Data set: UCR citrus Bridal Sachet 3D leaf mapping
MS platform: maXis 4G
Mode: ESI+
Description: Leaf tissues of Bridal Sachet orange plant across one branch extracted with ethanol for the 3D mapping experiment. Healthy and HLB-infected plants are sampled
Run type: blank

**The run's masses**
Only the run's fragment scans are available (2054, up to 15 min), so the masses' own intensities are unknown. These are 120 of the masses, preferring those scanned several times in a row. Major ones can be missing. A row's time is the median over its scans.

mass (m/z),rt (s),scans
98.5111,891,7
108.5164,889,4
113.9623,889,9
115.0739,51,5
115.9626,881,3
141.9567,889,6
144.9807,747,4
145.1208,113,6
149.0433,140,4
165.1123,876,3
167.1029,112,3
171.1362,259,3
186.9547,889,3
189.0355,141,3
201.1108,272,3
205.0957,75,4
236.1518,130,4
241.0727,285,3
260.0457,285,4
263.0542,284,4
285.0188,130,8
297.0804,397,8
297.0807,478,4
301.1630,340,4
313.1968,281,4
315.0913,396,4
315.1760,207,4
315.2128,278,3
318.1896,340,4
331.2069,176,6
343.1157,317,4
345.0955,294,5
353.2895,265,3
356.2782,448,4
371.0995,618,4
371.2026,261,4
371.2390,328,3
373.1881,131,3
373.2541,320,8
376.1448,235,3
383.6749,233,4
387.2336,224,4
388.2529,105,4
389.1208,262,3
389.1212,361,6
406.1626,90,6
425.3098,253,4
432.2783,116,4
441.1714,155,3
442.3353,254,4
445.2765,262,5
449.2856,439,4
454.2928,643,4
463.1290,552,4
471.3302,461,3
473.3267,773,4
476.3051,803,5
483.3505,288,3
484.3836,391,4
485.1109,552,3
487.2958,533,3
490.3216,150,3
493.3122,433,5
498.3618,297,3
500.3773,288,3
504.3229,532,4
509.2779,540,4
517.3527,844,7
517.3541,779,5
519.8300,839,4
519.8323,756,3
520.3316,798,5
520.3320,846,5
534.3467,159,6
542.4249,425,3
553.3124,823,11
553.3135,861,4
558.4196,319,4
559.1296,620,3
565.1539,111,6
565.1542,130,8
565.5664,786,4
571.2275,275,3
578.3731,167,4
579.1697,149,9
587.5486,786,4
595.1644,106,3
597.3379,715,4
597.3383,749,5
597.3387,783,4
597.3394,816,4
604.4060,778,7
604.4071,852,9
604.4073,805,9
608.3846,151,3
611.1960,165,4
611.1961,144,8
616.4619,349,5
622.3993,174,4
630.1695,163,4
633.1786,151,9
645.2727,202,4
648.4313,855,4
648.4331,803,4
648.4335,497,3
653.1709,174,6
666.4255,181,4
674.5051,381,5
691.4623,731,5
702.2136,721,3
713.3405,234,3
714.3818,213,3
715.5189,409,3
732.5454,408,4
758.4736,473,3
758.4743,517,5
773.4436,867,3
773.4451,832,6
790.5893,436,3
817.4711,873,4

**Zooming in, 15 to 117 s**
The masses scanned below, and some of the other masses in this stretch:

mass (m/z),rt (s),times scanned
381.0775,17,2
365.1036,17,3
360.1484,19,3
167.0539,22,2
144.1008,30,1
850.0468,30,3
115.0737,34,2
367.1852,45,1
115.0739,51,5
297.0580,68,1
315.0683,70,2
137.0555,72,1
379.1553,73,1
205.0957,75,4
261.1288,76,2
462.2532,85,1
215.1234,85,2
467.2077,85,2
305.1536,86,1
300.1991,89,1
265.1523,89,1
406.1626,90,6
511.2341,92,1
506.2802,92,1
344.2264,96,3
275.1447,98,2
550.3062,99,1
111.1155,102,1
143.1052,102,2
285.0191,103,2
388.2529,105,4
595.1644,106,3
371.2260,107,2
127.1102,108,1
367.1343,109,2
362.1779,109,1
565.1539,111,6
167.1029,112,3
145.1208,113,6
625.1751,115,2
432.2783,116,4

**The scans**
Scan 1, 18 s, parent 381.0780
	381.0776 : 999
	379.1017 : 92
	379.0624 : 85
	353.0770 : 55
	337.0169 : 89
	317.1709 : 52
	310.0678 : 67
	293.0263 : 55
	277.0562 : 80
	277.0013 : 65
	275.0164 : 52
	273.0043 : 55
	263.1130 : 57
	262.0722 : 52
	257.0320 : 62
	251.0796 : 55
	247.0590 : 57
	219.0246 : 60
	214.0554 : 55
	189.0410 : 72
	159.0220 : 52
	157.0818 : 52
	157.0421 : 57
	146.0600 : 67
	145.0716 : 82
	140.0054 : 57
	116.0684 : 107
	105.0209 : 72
Ion formula probably C12H22KO11+. Another ion of the same compound would help confirm this.

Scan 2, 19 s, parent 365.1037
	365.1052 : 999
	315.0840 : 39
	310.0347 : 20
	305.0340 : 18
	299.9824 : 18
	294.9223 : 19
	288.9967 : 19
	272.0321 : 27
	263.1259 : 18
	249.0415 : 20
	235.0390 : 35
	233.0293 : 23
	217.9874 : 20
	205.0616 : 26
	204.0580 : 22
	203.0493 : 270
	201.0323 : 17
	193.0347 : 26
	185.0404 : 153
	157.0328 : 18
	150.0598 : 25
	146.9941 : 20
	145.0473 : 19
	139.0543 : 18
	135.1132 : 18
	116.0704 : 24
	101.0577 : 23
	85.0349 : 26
Ion formula probably C12H22NaO11+.

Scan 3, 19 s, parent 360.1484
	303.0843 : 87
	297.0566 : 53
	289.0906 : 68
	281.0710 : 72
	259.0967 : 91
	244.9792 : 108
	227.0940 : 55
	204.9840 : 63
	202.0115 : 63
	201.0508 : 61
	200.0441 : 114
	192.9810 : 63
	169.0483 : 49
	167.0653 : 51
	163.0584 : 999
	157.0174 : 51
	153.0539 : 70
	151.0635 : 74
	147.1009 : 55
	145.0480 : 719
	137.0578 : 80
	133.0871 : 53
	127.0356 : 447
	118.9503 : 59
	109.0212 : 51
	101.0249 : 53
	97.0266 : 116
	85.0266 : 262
Ion C12H26NO11+, likely [M+NH4]+ of C12H22O11; structure open. (p = 0.86).
Annotated peaks:
  85.0266 C4H5O2+
  97.0266 C5H5O2+
  137.0578 C8H9O2+
  145.0480 C6H9O4+
  147.1009 C7H15O3+
  153.0539 C8H9O3+
  163.0584 C6H11O5+
  169.0483 C8H9O4+
  289.0906 C12H17O8+

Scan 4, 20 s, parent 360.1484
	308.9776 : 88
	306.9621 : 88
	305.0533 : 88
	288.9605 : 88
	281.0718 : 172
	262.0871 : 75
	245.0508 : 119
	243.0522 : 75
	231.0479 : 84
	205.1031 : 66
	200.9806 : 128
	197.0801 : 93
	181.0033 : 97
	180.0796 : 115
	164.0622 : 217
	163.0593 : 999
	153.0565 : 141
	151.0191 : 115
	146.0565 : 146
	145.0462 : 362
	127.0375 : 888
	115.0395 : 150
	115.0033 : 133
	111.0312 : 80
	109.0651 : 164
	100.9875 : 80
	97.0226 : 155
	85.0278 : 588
Ion formula probably C12H26NO11+. (p = 0.87).
Annotated peaks:
  85.0278 C4H5O2+
  100.9875 C3HO4+
  109.0651 C7H9O+
  115.0033 C4H3O4+
  115.0395 C5H7O3+
  127.0375 C6H7O3+
  163.0593 C6H11O5+
  197.0801 C10H13O4+
  231.0479 C9H11O7+
  245.0508 C6H13O10+

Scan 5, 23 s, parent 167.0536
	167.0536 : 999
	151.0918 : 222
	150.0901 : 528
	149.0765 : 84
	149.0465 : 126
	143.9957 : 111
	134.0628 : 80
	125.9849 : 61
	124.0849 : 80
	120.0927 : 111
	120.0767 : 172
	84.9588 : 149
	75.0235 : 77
Ion formula probably C5H11O6+. A better scan would help confirm this. Some main peaks are unassigned, so the spectrum may be mixed.

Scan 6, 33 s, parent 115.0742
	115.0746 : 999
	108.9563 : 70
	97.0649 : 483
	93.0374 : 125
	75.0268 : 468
Ion C6H11O2+, likely [M+H]+ of C6H10O2; structure open.

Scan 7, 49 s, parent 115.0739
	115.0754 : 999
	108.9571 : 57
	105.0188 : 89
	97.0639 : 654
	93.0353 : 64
Ion C6H11O2+, likely [M+H]+ of C6H10O2; structure open. (p = 0.75).
Annotated peaks:
  97.0639 C6H9O+ loss of H2O
  115.0754 C6H11O2+ precursor

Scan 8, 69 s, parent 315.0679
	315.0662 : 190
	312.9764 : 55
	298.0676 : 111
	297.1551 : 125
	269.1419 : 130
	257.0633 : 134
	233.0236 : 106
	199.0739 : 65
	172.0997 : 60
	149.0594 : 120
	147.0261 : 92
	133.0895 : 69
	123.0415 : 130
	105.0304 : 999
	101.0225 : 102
Ion formula probably C13H15O9+. Another ion of the same compound would help confirm this. Some main peaks are unassigned, so the spectrum may be mixed.

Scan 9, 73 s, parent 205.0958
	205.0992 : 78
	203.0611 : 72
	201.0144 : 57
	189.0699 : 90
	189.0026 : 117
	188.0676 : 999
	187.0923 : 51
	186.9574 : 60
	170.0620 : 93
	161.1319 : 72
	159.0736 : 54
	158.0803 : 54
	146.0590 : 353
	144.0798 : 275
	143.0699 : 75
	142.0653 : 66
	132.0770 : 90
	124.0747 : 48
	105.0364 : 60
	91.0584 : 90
Composition C11H13N2O2+; not identified further. A better scan would help confirm this.

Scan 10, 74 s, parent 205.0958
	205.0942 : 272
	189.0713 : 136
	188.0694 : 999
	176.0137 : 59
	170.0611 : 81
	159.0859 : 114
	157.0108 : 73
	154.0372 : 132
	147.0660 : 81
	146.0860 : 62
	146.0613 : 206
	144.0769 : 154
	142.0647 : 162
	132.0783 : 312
Likely Tryptophan, NC(Cc1c[nH]c2ccccc12)C(=O)O (C11H12N2O2, [M+H]+). (p = 0.87). Class: Indoles and derivatives. A better scan would help confirm this.
Annotated peaks:
  142.0647 C10H8N+ loss of CH5NO2
  188.0694 C11H10NO2+ loss of NH3
  205.0942 C11H13N2O2+ precursor
Candidates for C11H12N2O2 [M+H]+, with the chance of each:
  Tryptophan, NC(Cc1c[nH]c2ccccc12)C(=O)O (87%)
  not listed (13%)

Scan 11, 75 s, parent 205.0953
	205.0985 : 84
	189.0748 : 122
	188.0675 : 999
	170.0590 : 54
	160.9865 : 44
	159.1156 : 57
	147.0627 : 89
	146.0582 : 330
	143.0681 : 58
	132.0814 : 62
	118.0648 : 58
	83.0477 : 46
Composition C11H13N2O2+; not identified further. A better scan would help confirm this.

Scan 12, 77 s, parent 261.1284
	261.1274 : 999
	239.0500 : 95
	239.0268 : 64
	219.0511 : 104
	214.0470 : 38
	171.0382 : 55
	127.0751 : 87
Composition C10H22NaO6+; not identified further. Another ion of the same compound would help confirm this.

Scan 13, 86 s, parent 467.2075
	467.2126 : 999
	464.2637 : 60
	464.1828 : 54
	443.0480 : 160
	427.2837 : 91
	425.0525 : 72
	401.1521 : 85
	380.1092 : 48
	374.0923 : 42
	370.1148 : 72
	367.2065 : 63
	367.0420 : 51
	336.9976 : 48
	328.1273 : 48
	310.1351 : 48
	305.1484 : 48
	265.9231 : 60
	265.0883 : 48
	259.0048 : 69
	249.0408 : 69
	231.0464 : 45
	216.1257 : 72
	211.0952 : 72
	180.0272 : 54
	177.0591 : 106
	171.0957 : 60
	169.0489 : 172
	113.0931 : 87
Composition C18H36NaO12+; not identified further. Another ion of the same compound would help confirm this.

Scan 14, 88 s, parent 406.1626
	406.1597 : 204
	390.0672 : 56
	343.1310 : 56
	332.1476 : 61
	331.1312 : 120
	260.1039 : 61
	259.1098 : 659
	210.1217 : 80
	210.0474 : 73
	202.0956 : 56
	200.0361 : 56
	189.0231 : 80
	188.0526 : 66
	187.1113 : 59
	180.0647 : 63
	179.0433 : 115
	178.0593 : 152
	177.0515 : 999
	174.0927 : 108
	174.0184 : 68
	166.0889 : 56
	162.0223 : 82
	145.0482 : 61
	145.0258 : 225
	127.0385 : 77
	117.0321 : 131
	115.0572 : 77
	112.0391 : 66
Composition C24H24NO5+; not identified further. A better scan would help confirm this. Some main peaks are unassigned, so the spectrum may be mixed.

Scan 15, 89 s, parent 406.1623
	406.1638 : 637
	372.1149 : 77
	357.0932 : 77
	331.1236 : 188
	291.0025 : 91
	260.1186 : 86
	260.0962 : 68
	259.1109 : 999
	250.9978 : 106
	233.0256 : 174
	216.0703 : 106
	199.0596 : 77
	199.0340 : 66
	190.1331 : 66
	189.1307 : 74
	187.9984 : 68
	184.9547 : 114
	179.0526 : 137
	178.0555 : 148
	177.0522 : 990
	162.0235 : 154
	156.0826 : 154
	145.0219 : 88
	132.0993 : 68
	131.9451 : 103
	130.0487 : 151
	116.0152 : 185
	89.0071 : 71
Composition C24H24NO5+; not identified further. A better scan would help confirm this. Some main peaks are unassigned, so the spectrum may be mixed.

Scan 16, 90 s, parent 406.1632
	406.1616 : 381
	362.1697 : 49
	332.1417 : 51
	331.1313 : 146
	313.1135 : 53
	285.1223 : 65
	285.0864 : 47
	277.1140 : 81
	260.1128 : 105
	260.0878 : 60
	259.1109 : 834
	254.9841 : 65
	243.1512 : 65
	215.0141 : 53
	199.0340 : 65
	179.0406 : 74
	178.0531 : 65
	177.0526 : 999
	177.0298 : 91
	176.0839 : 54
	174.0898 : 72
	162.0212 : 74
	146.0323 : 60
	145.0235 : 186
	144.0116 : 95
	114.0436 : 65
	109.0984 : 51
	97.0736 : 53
Composition C24H24NO5+; not identified further. A better scan would help confirm this. (p = 0.91).
Annotated peaks:
  174.0898 C11H12NO+
  177.0526 C10H9O3+
  259.1109 C19H15O+
  331.1313 C22H19O3+ loss of C2H5NO2
  406.1616 C24H24NO5+ precursor

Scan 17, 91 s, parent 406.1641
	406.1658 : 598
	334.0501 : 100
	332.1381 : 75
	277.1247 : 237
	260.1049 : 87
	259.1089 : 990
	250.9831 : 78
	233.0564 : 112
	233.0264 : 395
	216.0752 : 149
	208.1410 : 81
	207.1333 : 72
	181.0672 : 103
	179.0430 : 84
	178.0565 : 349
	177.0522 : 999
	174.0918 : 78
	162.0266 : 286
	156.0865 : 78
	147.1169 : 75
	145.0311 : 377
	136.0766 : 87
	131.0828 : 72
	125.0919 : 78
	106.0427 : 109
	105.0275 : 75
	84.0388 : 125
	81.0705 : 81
Composition C24H24NO5+; not identified further. A better scan would help confirm this. (p = 0.91).
Annotated peaks:
  81.0705 C6H9+
  136.0766 C8H10NO+
  147.1169 C11H15+
  174.0918 C11H12NO+
  177.0522 C10H9O3+
  259.1089 C19H15O+
  260.1049 C18H14NO+
  406.1658 C24H24NO5+ precursor

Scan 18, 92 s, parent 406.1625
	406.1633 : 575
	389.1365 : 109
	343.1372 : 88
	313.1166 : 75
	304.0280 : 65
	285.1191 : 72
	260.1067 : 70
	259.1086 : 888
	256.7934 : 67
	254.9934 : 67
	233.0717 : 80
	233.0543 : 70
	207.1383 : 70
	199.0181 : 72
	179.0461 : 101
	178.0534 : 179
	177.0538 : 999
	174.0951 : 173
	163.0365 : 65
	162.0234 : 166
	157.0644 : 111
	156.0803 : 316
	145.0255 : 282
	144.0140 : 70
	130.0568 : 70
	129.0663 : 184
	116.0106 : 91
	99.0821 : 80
Composition C24H24NO5+; not identified further. A better scan would help confirm this. (p = 0.91).
Annotated peaks:
  156.0803 C11H10N+
  157.0644 C11H9O+
  177.0538 C10H9O3+
  259.1086 C19H15O+
  260.1067 C18H14NO+
  389.1365 C24H21O5+ loss of NH3
  406.1633 C24H24NO5+ precursor

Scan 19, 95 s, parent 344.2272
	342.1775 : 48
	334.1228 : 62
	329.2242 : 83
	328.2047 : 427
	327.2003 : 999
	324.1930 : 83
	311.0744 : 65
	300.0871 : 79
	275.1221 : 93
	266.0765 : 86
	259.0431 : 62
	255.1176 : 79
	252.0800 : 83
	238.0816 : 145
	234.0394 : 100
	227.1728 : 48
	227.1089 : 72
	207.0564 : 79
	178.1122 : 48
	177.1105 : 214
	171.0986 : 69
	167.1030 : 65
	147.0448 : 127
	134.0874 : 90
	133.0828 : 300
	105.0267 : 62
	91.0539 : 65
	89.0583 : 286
Likely heptaethylene glycol, OCCOCCOCCOCCOCCOCCOCCO (C14H30O8, [M+NH4]+). (p = 0.89). Class: Organooxygen compounds. A better scan would help confirm this.
Annotated peaks:
  89.0583 C4H9O2+ from *CCOCCO
  91.0539 C7H7+
  147.0448 C9H7O2+
  177.1105 C8H17O4+ from *CCOCCOCCOCCO
  327.2003 C14H31O8+ loss of NH3
Candidates for C14H30O8 [M+NH4]+, with the chance of each:
  heptaethylene glycol, OCCOCCOCCOCCOCCOCCOCCO (89%)
  not listed (11%)

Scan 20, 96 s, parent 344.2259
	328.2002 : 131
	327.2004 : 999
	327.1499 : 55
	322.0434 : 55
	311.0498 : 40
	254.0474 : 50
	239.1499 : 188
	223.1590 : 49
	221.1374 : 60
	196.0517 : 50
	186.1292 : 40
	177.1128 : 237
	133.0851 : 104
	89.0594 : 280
Likely heptaethylene glycol, OCCOCCOCCOCCOCCOCCOCCO (C14H30O8, [M+NH4]+). (p = 0.89). Class: Organooxygen compounds. A better scan would help confirm this.
Annotated peaks:
  89.0594 C4H9O2+ from *CCOCCO
  133.0851 C6H13O3+ from *CCOCCOCCO
  177.1128 C8H17O4+ from *CCOCCOCCOCCO
  239.1499 C10H23O6+ from *OCCOCCOCCOCCOCCO
  327.2004 C14H31O8+ loss of NH3
Candidates for C14H30O8 [M+NH4]+, with the chance of each:
  heptaethylene glycol, OCCOCCOCCOCCOCCOCCOCCO (89%)
  not listed (11%)

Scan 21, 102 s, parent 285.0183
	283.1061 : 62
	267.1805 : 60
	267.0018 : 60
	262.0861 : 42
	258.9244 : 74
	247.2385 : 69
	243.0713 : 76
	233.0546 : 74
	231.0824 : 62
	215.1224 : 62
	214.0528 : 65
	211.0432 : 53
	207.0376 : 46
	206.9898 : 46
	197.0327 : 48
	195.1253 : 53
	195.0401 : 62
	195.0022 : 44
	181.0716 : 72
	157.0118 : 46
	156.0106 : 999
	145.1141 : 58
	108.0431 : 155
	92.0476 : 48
Tentatively Sulfachloropyridazine, Nc1ccc(S(=O)(=O)Nc2ccc(Cl)nn2)cc1 (C10H9ClN4O2S, [M+H]+). (p = 0.57). Class: Benzene and substituted derivatives.
Annotated peaks:
  92.0476 C6H6N+
  108.0431 C6H6NO+
  156.0106 C6H6NO2S+
  181.0716 C7H9N4O2+
Candidates for C10H9ClN4O2S [M+H]+, with the chance of each:
  Sulfachloropyridazine, Nc1ccc(S(=O)(=O)Nc2ccc(Cl)nn2)cc1 (57%)
  Sulfaclozine, Nc1ccc(S(=O)(=O)Nc2cncc(Cl)n2)cc1 (10%)
  not listed (33%)

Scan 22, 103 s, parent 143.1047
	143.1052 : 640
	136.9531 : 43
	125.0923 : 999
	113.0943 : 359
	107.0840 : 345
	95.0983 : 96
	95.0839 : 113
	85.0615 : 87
Mass differences fit CH2O to 113.0943, 2 H2O to 107.0840.

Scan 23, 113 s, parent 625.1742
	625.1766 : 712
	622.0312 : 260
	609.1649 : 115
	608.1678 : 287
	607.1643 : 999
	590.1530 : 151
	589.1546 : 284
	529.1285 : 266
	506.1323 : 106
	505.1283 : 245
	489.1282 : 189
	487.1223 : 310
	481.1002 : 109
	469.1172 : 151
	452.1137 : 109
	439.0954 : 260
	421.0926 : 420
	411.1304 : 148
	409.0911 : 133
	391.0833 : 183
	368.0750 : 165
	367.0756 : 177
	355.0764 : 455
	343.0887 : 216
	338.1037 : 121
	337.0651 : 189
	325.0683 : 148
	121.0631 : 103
Composition C28H33O16+; not identified further. (p = 0.98).
Annotated peaks:
  121.0631 C8H9O+
  325.0683 C18H13O6+
  343.0887 C11H19O12+
  355.0764 C19H15O7+
  391.0833 C15H19O12+
  421.0926 C16H21O13+
  469.1172 C17H25O15+
  481.1002 C21H21O13+
  487.1223 C24H23O11+
  505.1283 C24H25O12+
  529.1285 C26H25O12+
  589.1546 C28H29O14+ loss of 2 H2O
  607.1643 C28H31O15+ loss of H2O
  625.1766 C28H33O16+ precursor

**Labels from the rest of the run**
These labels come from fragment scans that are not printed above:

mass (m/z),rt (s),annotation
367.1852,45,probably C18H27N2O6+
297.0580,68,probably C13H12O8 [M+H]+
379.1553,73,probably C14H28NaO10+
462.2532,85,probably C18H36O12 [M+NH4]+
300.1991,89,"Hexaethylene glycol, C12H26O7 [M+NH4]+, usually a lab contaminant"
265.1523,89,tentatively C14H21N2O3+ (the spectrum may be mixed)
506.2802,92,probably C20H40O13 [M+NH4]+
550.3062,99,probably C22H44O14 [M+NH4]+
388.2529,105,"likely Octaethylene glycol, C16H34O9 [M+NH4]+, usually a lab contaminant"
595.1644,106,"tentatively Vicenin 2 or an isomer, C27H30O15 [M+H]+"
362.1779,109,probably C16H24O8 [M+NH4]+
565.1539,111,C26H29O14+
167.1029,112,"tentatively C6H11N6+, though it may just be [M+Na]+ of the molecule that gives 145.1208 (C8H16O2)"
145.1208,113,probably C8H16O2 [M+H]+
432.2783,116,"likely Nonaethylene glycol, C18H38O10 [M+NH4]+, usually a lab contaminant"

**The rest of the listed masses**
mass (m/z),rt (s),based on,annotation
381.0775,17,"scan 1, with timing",probably [M+K]+ of the molecule that gives 360.1484 (C12H22O11)
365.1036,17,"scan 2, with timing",probably [M+Na]+ of the molecule that gives 360.1484 (C12H22O11)
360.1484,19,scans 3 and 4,probably C12H22O11 [M+NH4]+
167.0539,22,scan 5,tentatively C5H11O6+ (the spectrum may be mixed)
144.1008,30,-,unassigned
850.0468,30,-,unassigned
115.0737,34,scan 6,probably C6H10O2 [M+H]+
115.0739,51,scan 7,probably C6H10O2 [M+H]+
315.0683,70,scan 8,tentatively C13H15O9+ (the spectrum may be mixed)
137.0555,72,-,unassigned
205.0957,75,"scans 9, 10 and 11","likely Tryptophan, C11H12N2O2 [M+H]+"
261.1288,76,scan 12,probably C10H22NaO6+
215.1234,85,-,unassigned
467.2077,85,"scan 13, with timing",probably [M+Na]+ of the molecule that gives 462.2532 (C18H36O12)
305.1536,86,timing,"probably [M+Na]+ of the molecule that gives 300.1991 (Hexaethylene glycol), usually a lab contaminant"
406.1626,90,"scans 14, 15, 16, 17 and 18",probably C24H24NO5+ (the spectrum may be mixed)
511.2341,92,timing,probably [M+Na]+ of the molecule that gives 506.2802 (C20H40O13)
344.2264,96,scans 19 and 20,"likely heptaethylene glycol, C14H30O8 [M+NH4]+, usually a lab contaminant"
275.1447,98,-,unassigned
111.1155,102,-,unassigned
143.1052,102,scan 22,unassigned
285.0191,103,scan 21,"tentatively Sulfachloropyridazine, C10H9ClN4O2S [M+H]+, often an added standard"
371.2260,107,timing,"probably [M+H]+ of the molecule that gives 388.2529 (likely Octaethylene glycol), usually a lab contaminant"
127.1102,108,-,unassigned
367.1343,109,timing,probably [M+Na]+ of the molecule that gives 362.1779 (C16H24O8)
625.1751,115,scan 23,C28H33O16+

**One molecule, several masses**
- At 19 s, 3 masses probably come from one molecule, C12H22O11: 360.1484 [M+NH4]+, 365.1036 [M+Na]+ and 381.0775 [M+K]+.
- At 85 s, 2 masses probably come from one molecule, C18H36O12: 462.2532 [M+NH4]+ and 467.2077 [M+Na]+.
- At 89 s, 2 masses probably come from one molecule, Hexaethylene glycol (C12H26O7), usually a lab contaminant: 300.1991 [M+NH4]+ and 305.1536 [M+Na]+.
- At 92 s, 2 masses probably come from one molecule, C20H40O13: 506.2802 [M+NH4]+ and 511.2341 [M+Na]+.
- At 105 s, 2 masses probably come from one molecule, likely Octaethylene glycol (C16H34O9), usually a lab contaminant: 388.2529 [M+NH4]+ and 371.2260 [M+H]+.
- At 109 s, 2 masses probably come from one molecule, C16H24O8: 362.1779 [M+NH4]+ and 367.1343 [M+Na]+.